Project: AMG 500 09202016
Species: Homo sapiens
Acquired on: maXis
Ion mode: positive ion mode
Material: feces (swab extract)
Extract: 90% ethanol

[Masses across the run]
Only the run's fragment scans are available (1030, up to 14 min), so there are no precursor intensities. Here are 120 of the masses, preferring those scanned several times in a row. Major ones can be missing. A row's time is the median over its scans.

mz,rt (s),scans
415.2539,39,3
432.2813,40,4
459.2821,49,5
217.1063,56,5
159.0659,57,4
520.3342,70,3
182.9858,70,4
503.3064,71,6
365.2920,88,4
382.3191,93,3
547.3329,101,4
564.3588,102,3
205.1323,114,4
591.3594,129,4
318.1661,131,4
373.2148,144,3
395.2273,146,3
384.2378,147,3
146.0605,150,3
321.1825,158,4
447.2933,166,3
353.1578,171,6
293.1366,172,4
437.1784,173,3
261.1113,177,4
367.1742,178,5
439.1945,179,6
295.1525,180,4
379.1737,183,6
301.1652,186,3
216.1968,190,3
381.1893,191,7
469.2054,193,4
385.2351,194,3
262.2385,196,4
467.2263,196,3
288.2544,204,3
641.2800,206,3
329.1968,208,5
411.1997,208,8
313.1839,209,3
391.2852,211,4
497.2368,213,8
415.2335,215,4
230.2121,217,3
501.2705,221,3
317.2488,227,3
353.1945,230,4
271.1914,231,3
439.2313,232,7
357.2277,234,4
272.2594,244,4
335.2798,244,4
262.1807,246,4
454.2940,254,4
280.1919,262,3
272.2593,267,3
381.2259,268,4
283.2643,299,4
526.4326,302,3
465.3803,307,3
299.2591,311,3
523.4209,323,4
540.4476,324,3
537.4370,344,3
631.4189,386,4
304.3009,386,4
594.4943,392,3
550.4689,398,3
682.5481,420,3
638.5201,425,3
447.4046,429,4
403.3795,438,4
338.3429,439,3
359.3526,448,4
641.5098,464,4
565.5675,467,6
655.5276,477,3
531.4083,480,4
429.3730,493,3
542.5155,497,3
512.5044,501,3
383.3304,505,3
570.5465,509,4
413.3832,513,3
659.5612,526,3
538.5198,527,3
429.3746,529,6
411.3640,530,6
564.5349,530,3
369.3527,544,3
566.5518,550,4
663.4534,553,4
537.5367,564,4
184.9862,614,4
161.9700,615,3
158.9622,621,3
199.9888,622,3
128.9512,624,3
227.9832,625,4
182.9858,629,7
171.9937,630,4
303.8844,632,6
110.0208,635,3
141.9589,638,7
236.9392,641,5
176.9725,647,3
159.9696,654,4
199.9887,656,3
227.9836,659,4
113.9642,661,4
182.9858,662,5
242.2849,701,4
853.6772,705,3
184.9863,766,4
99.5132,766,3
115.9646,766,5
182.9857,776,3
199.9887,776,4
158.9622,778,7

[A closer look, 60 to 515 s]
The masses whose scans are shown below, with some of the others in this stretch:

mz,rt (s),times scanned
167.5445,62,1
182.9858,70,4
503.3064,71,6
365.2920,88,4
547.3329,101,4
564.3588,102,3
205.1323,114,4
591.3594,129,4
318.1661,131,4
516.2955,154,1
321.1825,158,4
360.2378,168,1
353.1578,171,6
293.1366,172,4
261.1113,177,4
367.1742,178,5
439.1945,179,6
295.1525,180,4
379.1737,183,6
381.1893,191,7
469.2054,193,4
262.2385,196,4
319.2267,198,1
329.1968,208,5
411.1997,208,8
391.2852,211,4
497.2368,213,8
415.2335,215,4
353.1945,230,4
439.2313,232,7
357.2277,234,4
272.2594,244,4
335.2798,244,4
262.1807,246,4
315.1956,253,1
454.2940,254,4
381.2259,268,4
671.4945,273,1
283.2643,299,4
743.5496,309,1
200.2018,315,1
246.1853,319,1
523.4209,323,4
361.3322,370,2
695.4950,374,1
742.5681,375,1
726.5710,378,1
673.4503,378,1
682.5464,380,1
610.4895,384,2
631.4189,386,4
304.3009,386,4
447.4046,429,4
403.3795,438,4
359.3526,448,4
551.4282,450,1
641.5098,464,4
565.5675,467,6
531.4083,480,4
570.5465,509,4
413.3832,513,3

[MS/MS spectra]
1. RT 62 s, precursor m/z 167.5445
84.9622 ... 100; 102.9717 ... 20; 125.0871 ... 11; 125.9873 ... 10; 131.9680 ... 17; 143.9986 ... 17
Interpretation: Reads as inorganic or metal-containing ion.

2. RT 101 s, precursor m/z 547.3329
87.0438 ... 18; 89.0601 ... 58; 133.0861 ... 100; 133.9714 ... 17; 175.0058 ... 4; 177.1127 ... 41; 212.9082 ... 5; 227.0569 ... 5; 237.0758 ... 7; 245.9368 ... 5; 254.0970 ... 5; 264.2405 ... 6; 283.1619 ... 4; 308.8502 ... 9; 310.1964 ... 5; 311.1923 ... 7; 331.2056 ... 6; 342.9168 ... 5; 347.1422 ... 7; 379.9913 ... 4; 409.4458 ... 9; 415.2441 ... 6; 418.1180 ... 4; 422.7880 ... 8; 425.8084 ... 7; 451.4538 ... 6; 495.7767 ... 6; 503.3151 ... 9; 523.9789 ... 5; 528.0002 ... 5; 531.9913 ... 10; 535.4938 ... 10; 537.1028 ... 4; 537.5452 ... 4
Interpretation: [M+H]+ of C24H50O13, probably dodecaethylene glycol, OCCOCCOCCOCCOCCOCCOCCOCCOCCOCCOCCOCCO. Class: Organooxygen compounds.
Assigned peaks: 237.0758 C12H13O5+ | 227.0569 C10H11O6+ | 177.1127 C8H17O4+ | 133.0861 C6H13O3+ | 89.0601 C4H9O2+ | 87.0438 C4H7O2+
Chance of each structure for C24H50O13 [M+H]+: dodecaethylene glycol, OCCOCCOCCOCCOCCOCCOCCOCCOCCOCCOCCOCCO: 0.83 | OCCOCCOCCOCCOCCOCCCCOCCOCCOCCOCCOCCOO: 0.04 | other: 0.13

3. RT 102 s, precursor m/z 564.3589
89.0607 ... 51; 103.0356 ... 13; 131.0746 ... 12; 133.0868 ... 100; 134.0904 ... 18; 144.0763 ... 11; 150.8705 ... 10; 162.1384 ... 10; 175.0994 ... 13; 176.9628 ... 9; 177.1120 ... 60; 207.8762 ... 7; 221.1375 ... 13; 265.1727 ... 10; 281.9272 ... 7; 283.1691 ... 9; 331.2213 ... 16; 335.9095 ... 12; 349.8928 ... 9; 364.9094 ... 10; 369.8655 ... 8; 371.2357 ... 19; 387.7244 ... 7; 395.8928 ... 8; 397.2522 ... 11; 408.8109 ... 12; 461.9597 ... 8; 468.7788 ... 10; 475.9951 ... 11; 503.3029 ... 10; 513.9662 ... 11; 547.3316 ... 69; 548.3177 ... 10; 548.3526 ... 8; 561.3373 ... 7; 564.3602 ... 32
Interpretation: Comes out with scan 2, and the two masses fit one molecule, C24H50O13, as [M+H]+ there and [M+NH4]+ here. [M+NH4]+ of C24H50O13, probably dodecaethylene glycol, OCCOCCOCCOCCOCCOCCOCCOCCOCCOCCOCCOCCO.
Assigned peaks: 564.3602 C24H54NO13+ (precursor) | 547.3316 C24H51O13+ (NH3 lost) | 283.1691 C19H23O2+ | 177.1120 C8H17O4+ | 175.0994 C11H13NO+• | 133.0868 C6H13O3+ | 89.0607 C4H9O2+
Chance of each structure for C24H50O13 [M+NH4]+: dodecaethylene glycol, OCCOCCOCCOCCOCCOCCOCCOCCOCCOCCOCCOCCO: 0.83 | OCCOCCOCCOCCOCCOCCCCOCCOCCOCCOCCOCCOO: 0.04 | COC(COCCOCCOCCOCCOCCOCCOCCOCCOCCOCCO)OC: 0.03 | other: 0.10

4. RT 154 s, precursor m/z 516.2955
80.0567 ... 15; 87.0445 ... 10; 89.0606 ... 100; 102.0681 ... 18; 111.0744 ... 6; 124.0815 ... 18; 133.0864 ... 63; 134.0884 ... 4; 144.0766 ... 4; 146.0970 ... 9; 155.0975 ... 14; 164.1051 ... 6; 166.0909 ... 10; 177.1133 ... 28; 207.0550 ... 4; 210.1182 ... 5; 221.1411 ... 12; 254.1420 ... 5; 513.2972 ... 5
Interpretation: Low-mass fragments fit 146.0970 C10H12N+, 89.0606 C4H9O2+, 87.0445 C4H7O2+. Commonly read as 89.0606 (polyethylene glycol unit), though other structures fit.

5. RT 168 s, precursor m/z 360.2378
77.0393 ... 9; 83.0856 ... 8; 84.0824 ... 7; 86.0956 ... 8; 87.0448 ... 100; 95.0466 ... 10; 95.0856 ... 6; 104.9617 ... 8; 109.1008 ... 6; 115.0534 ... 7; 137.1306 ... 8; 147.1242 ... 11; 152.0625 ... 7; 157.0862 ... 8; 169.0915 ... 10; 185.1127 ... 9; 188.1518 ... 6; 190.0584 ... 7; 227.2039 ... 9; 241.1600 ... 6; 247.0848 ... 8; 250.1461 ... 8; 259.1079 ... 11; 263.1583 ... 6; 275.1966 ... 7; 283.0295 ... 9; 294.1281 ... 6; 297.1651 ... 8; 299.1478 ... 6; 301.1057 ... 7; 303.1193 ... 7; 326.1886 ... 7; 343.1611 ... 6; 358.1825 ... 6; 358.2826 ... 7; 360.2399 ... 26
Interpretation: Best ion formula, uncertain: C18H34NO6+.
Assigned peaks: 360.2399 C18H34NO6+ (precursor) | 241.1600 C17H21O+ | 157.0862 C8H13O3+ | 109.1008 C8H13+ | 95.0856 C7H11+ | 87.0448 C4H7O2+ | 83.0856 C6H11+ | 77.0393 C6H5+

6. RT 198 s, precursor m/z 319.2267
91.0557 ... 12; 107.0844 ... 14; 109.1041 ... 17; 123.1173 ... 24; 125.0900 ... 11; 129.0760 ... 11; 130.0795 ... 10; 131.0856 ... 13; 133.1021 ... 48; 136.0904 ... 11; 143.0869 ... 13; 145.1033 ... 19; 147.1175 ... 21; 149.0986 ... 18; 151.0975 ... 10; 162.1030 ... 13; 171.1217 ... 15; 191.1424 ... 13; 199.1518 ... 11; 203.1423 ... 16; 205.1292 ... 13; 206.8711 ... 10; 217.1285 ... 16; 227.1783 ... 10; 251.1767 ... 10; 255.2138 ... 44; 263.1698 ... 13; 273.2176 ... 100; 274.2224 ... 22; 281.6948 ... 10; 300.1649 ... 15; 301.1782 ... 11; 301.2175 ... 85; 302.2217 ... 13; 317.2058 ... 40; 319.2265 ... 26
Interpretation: Composition C20H31O3+; not identified further.

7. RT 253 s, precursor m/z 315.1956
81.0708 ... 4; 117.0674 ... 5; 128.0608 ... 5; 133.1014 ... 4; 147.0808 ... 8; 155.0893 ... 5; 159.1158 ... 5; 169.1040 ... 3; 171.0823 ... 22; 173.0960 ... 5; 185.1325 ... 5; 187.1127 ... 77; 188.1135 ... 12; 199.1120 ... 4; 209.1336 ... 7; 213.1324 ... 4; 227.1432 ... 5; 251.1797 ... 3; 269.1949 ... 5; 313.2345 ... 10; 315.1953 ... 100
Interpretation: [M+H]+ of C20H26O3; best candidate, uncertain: CC(C)c1ccc2c(c1)C(=O)CC1C(C)(C(=O)O)CCCC21C.
Assigned peaks: 315.1953 C20H27O3+ (precursor) | 251.1797 C19H23+ (CH2O2 + H2O lost) | 227.1432 C16H19O+ (C4H8O2 lost) | 209.1336 C16H17+ | 199.1120 C14H15O+ | 187.1127 C13H15O+ | 185.1325 C14H17+ | 173.0960 C12H13O+ | 147.0808 C10H11O+ | 133.1014 C10H13+ | 81.0708 C6H9+
Chance of each structure for C20H26O3 [M+H]+: CC(C)c1ccc2c(c1)C(=O)CC1C(C)(C(=O)O)CCCC21C: 0.63 | CC(C)c1ccc2c(c1)C(=O)CC1C(C)(C)CCCC21C(=O)O: 0.06 | CC(C)c1ccc2c(c1)C(=O)CC1C(C)(OC=O)CCCC21C: 0.05 | CC(C)c1ccc2c(c1)CC(=O)C1C(C)(C(=O)O)CCCC21C: 0.04 | CC(C)c1ccc2c(c1)C(=O)CC1(C)C(C(=O)O)CCCC21C: 0.04 | other: 0.18

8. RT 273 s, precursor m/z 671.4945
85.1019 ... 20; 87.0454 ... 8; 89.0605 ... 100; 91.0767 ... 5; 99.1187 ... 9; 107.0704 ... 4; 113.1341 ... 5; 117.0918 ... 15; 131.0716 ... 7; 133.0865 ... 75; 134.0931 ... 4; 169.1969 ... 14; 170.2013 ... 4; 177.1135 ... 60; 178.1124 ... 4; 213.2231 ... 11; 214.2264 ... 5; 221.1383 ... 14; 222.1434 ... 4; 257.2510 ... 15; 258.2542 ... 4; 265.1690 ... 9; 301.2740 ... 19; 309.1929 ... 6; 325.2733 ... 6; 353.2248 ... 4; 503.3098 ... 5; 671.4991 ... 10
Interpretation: Ion C34H71O12+, likely [M+H]+ of C34H70O12; structure open.
Assigned peaks: 671.4991 C34H71O12+ (precursor) | 503.3098 C22H47O12+ | 325.2733 C20H37O3+ | 309.1929 C14H29O7+ | 301.2740 C18H37O3+ | 221.1383 C10H21O5+ | 213.2231 C14H29O+ | 177.1135 C8H17O4+ | 133.0865 C6H13O3+ | 131.0716 C6H11O3+ | 117.0918 C6H13O2+ | 107.0704 C4H11O3+ | 91.0767 C4H11O2+ | 89.0605 C4H9O2+ | 87.0454 C4H7O2+ | 85.1019 C6H13+
Chance of each structure for C34H70O12 [M+H]+: CCCCCCCCCCCCOCCOCCOCCOCCOCCOCCOCCOCCOCCOCCOCCO: 0.40 | other: 0.60

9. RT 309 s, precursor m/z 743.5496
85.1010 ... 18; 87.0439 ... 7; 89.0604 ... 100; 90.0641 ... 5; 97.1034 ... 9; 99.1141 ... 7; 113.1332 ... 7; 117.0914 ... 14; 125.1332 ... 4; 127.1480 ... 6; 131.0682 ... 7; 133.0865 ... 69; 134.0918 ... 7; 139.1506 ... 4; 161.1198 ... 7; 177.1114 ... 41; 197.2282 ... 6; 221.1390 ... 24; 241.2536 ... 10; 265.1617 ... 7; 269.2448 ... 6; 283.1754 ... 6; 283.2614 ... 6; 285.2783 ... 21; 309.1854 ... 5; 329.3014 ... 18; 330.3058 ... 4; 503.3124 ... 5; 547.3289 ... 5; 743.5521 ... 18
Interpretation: Tentatively CCCCCCCCCCCCCCOCCOCCOCCOCCOCCOCCOCCOCCOCCOCCOCCOCCO or a related isomer (C38H78O13, [M+H]+).
Assigned peaks: 743.5521 C38H79O13+ (precursor) | 309.1854 C21H25O2+ | 285.2783 C18H37O2+ | 283.1754 C12H27O7+ | 241.2536 C16H33O+ | 221.1390 C10H21O5+ | 197.2282 C14H29+ | 133.0865 C6H13O3+ | 127.1480 C9H19+ | 125.1332 C9H17+ | 117.0914 C6H13O2+ | 113.1332 C8H17+ | 89.0604 C4H9O2+ | 87.0439 C4H7O2+ | 85.1010 C6H13+
Chance of each structure for C38H78O13 [M+H]+: CCCCCCCCCCCCCCOCCOCCOCCOCCOCCOCCOCCOCCOCCOCCOCCOCCO: 0.27 | other: 0.73

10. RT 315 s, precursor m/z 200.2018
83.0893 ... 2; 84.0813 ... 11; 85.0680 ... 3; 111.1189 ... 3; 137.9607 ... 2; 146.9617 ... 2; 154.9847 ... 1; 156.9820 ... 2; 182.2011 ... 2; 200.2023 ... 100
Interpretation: Best ion formula, uncertain: C12H26NO+.

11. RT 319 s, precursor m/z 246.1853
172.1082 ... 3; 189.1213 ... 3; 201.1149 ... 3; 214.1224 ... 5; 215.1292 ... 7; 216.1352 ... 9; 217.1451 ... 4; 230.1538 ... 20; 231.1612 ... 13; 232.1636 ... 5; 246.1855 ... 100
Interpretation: Best ion formula, uncertain: C16H24NO+. This scan alone may not settle the call.

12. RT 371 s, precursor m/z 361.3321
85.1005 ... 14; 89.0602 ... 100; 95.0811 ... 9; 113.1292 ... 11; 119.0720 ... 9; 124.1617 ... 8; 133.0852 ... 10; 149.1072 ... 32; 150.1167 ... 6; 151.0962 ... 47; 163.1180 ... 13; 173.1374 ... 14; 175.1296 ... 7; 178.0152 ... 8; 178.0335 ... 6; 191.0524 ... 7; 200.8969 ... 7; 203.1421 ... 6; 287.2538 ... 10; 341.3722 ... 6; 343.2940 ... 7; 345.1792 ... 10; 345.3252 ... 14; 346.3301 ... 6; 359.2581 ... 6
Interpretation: Ion C21H45O4+, likely [M+H]+ of C21H44O4; structure open.
Assigned peaks: 151.0962 C6H15O4+ | 85.1005 C6H13+
Chance of each structure for C21H44O4 [M+H]+: 2-[2-(2-pentadecoxyethoxy)ethoxy]ethanol, CCCCCCCCCCCCCCCOCCOCCOCCO: 0.48 | 1-[2-[2-(2-pentoxyethoxy)ethoxy]ethoxy]decane, CCCCCCCCCCOCCOCCOCCOCCCCC: 0.03 | 1-[2-[2-(2-heptoxyethoxy)ethoxy]ethoxy]octane, CCCCCCCCOCCOCCOCCOCCCCCCC: 0.03 | other: 0.46

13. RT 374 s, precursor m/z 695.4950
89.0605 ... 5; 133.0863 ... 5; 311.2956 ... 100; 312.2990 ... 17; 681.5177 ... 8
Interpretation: [M+H]+ of C36H70O12; probably CCCCCCCCCCCCCCCCCC(=O)OCCOCCOCCOCCOCCOCCOCCOCCOCC(=O)O or a near isomer.
Assigned peaks: 311.2956 C20H39O2+ | 133.0863 C6H13O3+ | 89.0605 C4H9O2+

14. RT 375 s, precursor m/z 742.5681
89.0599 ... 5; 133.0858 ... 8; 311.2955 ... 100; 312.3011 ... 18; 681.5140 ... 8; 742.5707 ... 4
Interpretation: Tentatively CCCCCCCCCCCCCCCCCC(=O)OCCOCCOCCOCCOCCOCCOCCOCCOCCOCCO or a related isomer (C38H76O12, [M+NH4]+).
Assigned peaks: 742.5707 C38H80NO12+ (precursor) | 681.5140 C36H73O11+ (C2H7NO lost) | 311.2955 C20H39O2+ | 133.0858 C6H13O3+ | 89.0599 C4H9O2+

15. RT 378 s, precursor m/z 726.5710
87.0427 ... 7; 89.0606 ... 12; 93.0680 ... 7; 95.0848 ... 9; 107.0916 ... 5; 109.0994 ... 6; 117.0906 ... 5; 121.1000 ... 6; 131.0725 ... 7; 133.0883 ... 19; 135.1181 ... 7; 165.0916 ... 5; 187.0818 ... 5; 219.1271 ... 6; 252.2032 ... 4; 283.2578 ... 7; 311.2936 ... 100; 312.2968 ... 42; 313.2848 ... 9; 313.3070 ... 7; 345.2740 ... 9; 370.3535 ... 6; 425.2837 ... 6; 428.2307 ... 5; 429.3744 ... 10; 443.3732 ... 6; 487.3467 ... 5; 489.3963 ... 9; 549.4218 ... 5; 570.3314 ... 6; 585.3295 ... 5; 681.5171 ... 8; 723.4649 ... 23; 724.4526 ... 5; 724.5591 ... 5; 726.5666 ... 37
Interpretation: Ion C38H80NO11+, likely [M+NH4]+ of C38H76O11; structure open. Class: Fatty Acyls. This scan alone may not settle the call.
Assigned peaks: 726.5666 C38H80NO11+ (precursor) | 681.5171 C36H73O11+ (C2H7N lost) | 311.2936 C20H39O2+ | 165.0916 C10H13O2+ | 135.1181 C10H15+ | 117.0906 C6H13O2+ | 95.0848 C7H11+
Chance of each structure for C38H76O11 [M+NH4]+: CCCCCCCCCCCCCCCCCC(=O)OCCOCCOCCOCCOCCOCCOCCOCCOCCOCC: 0.39 | CCCCCCCCCCCCOCCOCCOCCOCCOCCOCCOCCOCCOCCOC(=O)CCCCCCC: 0.08 | CCCCCCCCC=CCCCCCCCCOCCOCCOCCOCCOCCOCCOCCOCCOCCOCCO: 0.07 | CCCCCCCCCCCC(=O)OCCOCCOCCOCCOCCOCCOCCOCCOCCOCCCCCCCC: 0.03 | other: 0.43

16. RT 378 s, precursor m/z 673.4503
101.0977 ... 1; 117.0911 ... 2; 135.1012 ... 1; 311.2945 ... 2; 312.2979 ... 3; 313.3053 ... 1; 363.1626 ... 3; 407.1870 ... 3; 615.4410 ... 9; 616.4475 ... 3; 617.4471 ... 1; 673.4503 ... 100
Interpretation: Composition C34H66NaO11+; not identified further. This scan alone may not settle the call.

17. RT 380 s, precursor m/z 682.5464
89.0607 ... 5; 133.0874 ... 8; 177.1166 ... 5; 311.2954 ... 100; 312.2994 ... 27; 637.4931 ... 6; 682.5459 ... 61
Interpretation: Tentatively CCCCCCCCCCCCCCCCCC(=O)OCCOCCOCCOCCOCCOCCOCCOCCOCC or a related isomer (C36H72O10, [M+NH4]+). Class: Fatty Acyls.
Assigned peaks: 682.5459 C36H76NO10+ (precursor) | 637.4931 C34H69O10+ (C2H7N lost) | 311.2954 C20H39O2+

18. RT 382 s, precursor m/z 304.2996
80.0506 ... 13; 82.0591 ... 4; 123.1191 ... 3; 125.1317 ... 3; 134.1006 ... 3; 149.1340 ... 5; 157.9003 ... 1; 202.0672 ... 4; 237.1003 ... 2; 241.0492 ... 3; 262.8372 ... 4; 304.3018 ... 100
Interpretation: Composition C21H38N+; not identified further.

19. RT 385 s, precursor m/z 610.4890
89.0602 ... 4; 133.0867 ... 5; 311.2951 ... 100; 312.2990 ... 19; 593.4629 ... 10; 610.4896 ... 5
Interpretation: Tentatively CCCCCCCCCCCCCCCCCC(=O)OCCOCCOCCOCCOCCOCCOCCO or a related isomer (C32H64O9, [M+NH4]+). Class: Fatty Acyls.
Assigned peaks: 610.4896 C32H68NO9+ (precursor) | 593.4629 C32H65O9+ (NH3 lost) | 311.2951 C20H39O2+

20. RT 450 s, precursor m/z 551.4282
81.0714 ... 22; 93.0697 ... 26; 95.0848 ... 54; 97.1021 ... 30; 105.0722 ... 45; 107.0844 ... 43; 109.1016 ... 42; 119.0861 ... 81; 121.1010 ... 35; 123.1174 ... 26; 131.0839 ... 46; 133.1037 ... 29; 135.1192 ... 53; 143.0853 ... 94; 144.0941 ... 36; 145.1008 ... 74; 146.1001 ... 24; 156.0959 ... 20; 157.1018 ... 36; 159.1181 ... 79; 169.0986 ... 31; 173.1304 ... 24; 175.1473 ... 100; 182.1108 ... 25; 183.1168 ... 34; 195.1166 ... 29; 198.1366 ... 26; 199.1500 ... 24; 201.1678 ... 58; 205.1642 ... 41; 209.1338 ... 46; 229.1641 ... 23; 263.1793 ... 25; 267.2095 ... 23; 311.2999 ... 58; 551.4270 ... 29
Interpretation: Best ion formula, uncertain: C40H55O+. This scan alone may not settle the call.
Assigned peaks: 551.4270 C40H55O+ (precursor) | 263.1793 C20H23+ | 209.1338 C16H17+ | 199.1500 C15H19+ | 195.1166 C15H15+ | 183.1168 C14H15+ | 159.1181 C12H15+ | 157.1018 C12H13+ | 145.1008 C11H13+ | 144.0941 C11H12+• | 143.0853 C11H11+ | 123.1174 C9H15+ | 121.1010 C9H13+ | 119.0861 C9H11+ | 109.1016 C8H13+ | 97.1021 C7H13+ | 95.0848 C7H11+ | 93.0697 C7H9+

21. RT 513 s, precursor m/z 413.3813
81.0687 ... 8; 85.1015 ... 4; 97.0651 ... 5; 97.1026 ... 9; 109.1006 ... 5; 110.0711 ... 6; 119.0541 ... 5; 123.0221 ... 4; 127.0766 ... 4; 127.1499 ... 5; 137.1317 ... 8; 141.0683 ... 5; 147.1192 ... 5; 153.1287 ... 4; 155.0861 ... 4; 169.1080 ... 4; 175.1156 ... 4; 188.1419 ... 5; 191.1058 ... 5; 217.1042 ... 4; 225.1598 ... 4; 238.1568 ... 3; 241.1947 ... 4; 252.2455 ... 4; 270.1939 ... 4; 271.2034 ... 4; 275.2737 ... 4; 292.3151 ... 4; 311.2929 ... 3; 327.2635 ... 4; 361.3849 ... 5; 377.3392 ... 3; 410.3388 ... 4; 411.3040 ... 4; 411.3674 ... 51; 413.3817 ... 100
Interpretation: Low-mass fragments fit 155.0861 C12H11+, 153.1287 C10H17O+, 127.0766 C7H11O2+, 110.0711 C5H8N3+, 85.1015 C6H13+.

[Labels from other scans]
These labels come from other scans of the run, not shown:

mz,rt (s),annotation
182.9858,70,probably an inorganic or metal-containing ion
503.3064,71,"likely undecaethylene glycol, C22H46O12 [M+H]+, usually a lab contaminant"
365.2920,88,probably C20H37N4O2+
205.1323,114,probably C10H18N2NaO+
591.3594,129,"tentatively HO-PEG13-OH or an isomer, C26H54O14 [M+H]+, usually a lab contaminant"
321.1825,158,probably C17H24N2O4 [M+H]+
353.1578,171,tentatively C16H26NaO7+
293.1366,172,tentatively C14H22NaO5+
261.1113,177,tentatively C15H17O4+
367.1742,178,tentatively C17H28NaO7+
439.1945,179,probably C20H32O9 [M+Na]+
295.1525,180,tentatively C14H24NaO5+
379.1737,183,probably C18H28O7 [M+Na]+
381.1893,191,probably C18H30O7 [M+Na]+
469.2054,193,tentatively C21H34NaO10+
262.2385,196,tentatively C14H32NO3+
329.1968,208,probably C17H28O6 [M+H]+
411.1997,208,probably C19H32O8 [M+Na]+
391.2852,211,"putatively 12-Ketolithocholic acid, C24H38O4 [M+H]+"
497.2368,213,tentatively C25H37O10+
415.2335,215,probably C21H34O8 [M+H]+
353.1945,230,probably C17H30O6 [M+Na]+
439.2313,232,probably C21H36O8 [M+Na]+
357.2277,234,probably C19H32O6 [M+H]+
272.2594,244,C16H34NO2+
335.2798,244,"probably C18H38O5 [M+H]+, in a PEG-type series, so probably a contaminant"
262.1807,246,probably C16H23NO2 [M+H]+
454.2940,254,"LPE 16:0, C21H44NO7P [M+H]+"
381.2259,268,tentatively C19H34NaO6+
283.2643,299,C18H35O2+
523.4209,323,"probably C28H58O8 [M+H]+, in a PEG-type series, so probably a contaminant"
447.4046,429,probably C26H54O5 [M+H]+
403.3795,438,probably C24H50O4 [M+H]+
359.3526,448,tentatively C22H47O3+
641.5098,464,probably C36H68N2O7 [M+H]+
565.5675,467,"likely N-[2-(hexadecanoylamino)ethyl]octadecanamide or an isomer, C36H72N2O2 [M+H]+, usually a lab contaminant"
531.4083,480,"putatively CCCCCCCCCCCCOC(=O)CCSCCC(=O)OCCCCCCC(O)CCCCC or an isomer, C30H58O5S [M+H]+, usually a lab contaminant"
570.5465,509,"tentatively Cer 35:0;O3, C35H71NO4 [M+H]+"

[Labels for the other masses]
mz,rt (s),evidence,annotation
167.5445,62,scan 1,probably an inorganic or metal-containing ion
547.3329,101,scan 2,"likely dodecaethylene glycol, C24H50O13 [M+H]+, usually a lab contaminant"
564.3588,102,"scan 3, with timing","probably [M+NH4]+ of the molecule that gives 547.3329 (likely dodecaethylene glycol), usually a lab contaminant"
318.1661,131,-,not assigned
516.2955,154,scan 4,not assigned
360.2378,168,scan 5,tentatively C18H34NO6+
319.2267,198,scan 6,probably C20H31O3+
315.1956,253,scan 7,"tentatively CC(C)c1ccc2c(c1)C(=O)CC1C(C)(C(=O)O)CCCC21C, C20H26O3 [M+H]+"
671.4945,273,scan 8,probably C34H70O12 [M+H]+
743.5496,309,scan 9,"tentatively CCCCCCCCCCCCCCOCCOCCOCCOCCOCCOCCOCCOCCOCCOCCOCCOCCO or an isomer, C38H78O13 [M+H]+, usually a lab contaminant"
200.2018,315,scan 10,tentatively C12H26NO+
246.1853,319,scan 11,tentatively C16H24NO+
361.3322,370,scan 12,probably C21H44O4 [M+H]+
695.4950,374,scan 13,"likely CCCCCCCCCCCCCCCCCC(=O)OCCOCCOCCOCCOCCOCCOCCOCCOCC(=O)O or an isomer, C36H70O12 [M+H]+, usually a lab contaminant"
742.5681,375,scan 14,"tentatively CCCCCCCCCCCCCCCCCC(=O)OCCOCCOCCOCCOCCOCCOCCOCCOCCOCCO or an isomer, C38H76O12 [M+NH4]+, usually a lab contaminant"
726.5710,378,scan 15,"probably C38H76O11 [M+NH4]+, in a PEG-type series, so probably a contaminant"
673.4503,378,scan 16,probably C34H66NaO11+
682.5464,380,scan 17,"tentatively CCCCCCCCCCCCCCCCCC(=O)OCCOCCOCCOCCOCCOCCOCCOCCOCC or an isomer, C36H72O10 [M+NH4]+, usually a lab contaminant"
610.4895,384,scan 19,"tentatively CCCCCCCCCCCCCCCCCC(=O)OCCOCCOCCOCCOCCOCCOCCO or an isomer, C32H64O9 [M+NH4]+, usually a lab contaminant"
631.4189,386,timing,"probably [M+K]+ of the molecule that gives 610.4895 (tentatively CCCCCCCCCCCCCCCCCC(=O)OCCOCCOCCOCCOCCOCCOCCO or an isomer), usually a lab contaminant"
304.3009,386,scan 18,probably C21H38N+
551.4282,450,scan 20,tentatively C40H55O+
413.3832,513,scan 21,not assigned

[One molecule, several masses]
- At 101 s, 2 masses probably come from one molecule, likely dodecaethylene glycol (C24H50O13), usually a lab contaminant: 547.3329 [M+H]+ and 564.3588 [M+NH4]+.
- At 384 s, 2 masses probably come from one molecule, tentatively CCCCCCCCCCCCCCCCCC(=O)OCCOCCOCCOCCOCCOCCOCCO or an isomer (C32H64O9), usually a lab contaminant: 610.4895 [M+NH4]+ and 631.4189 [M+K]+.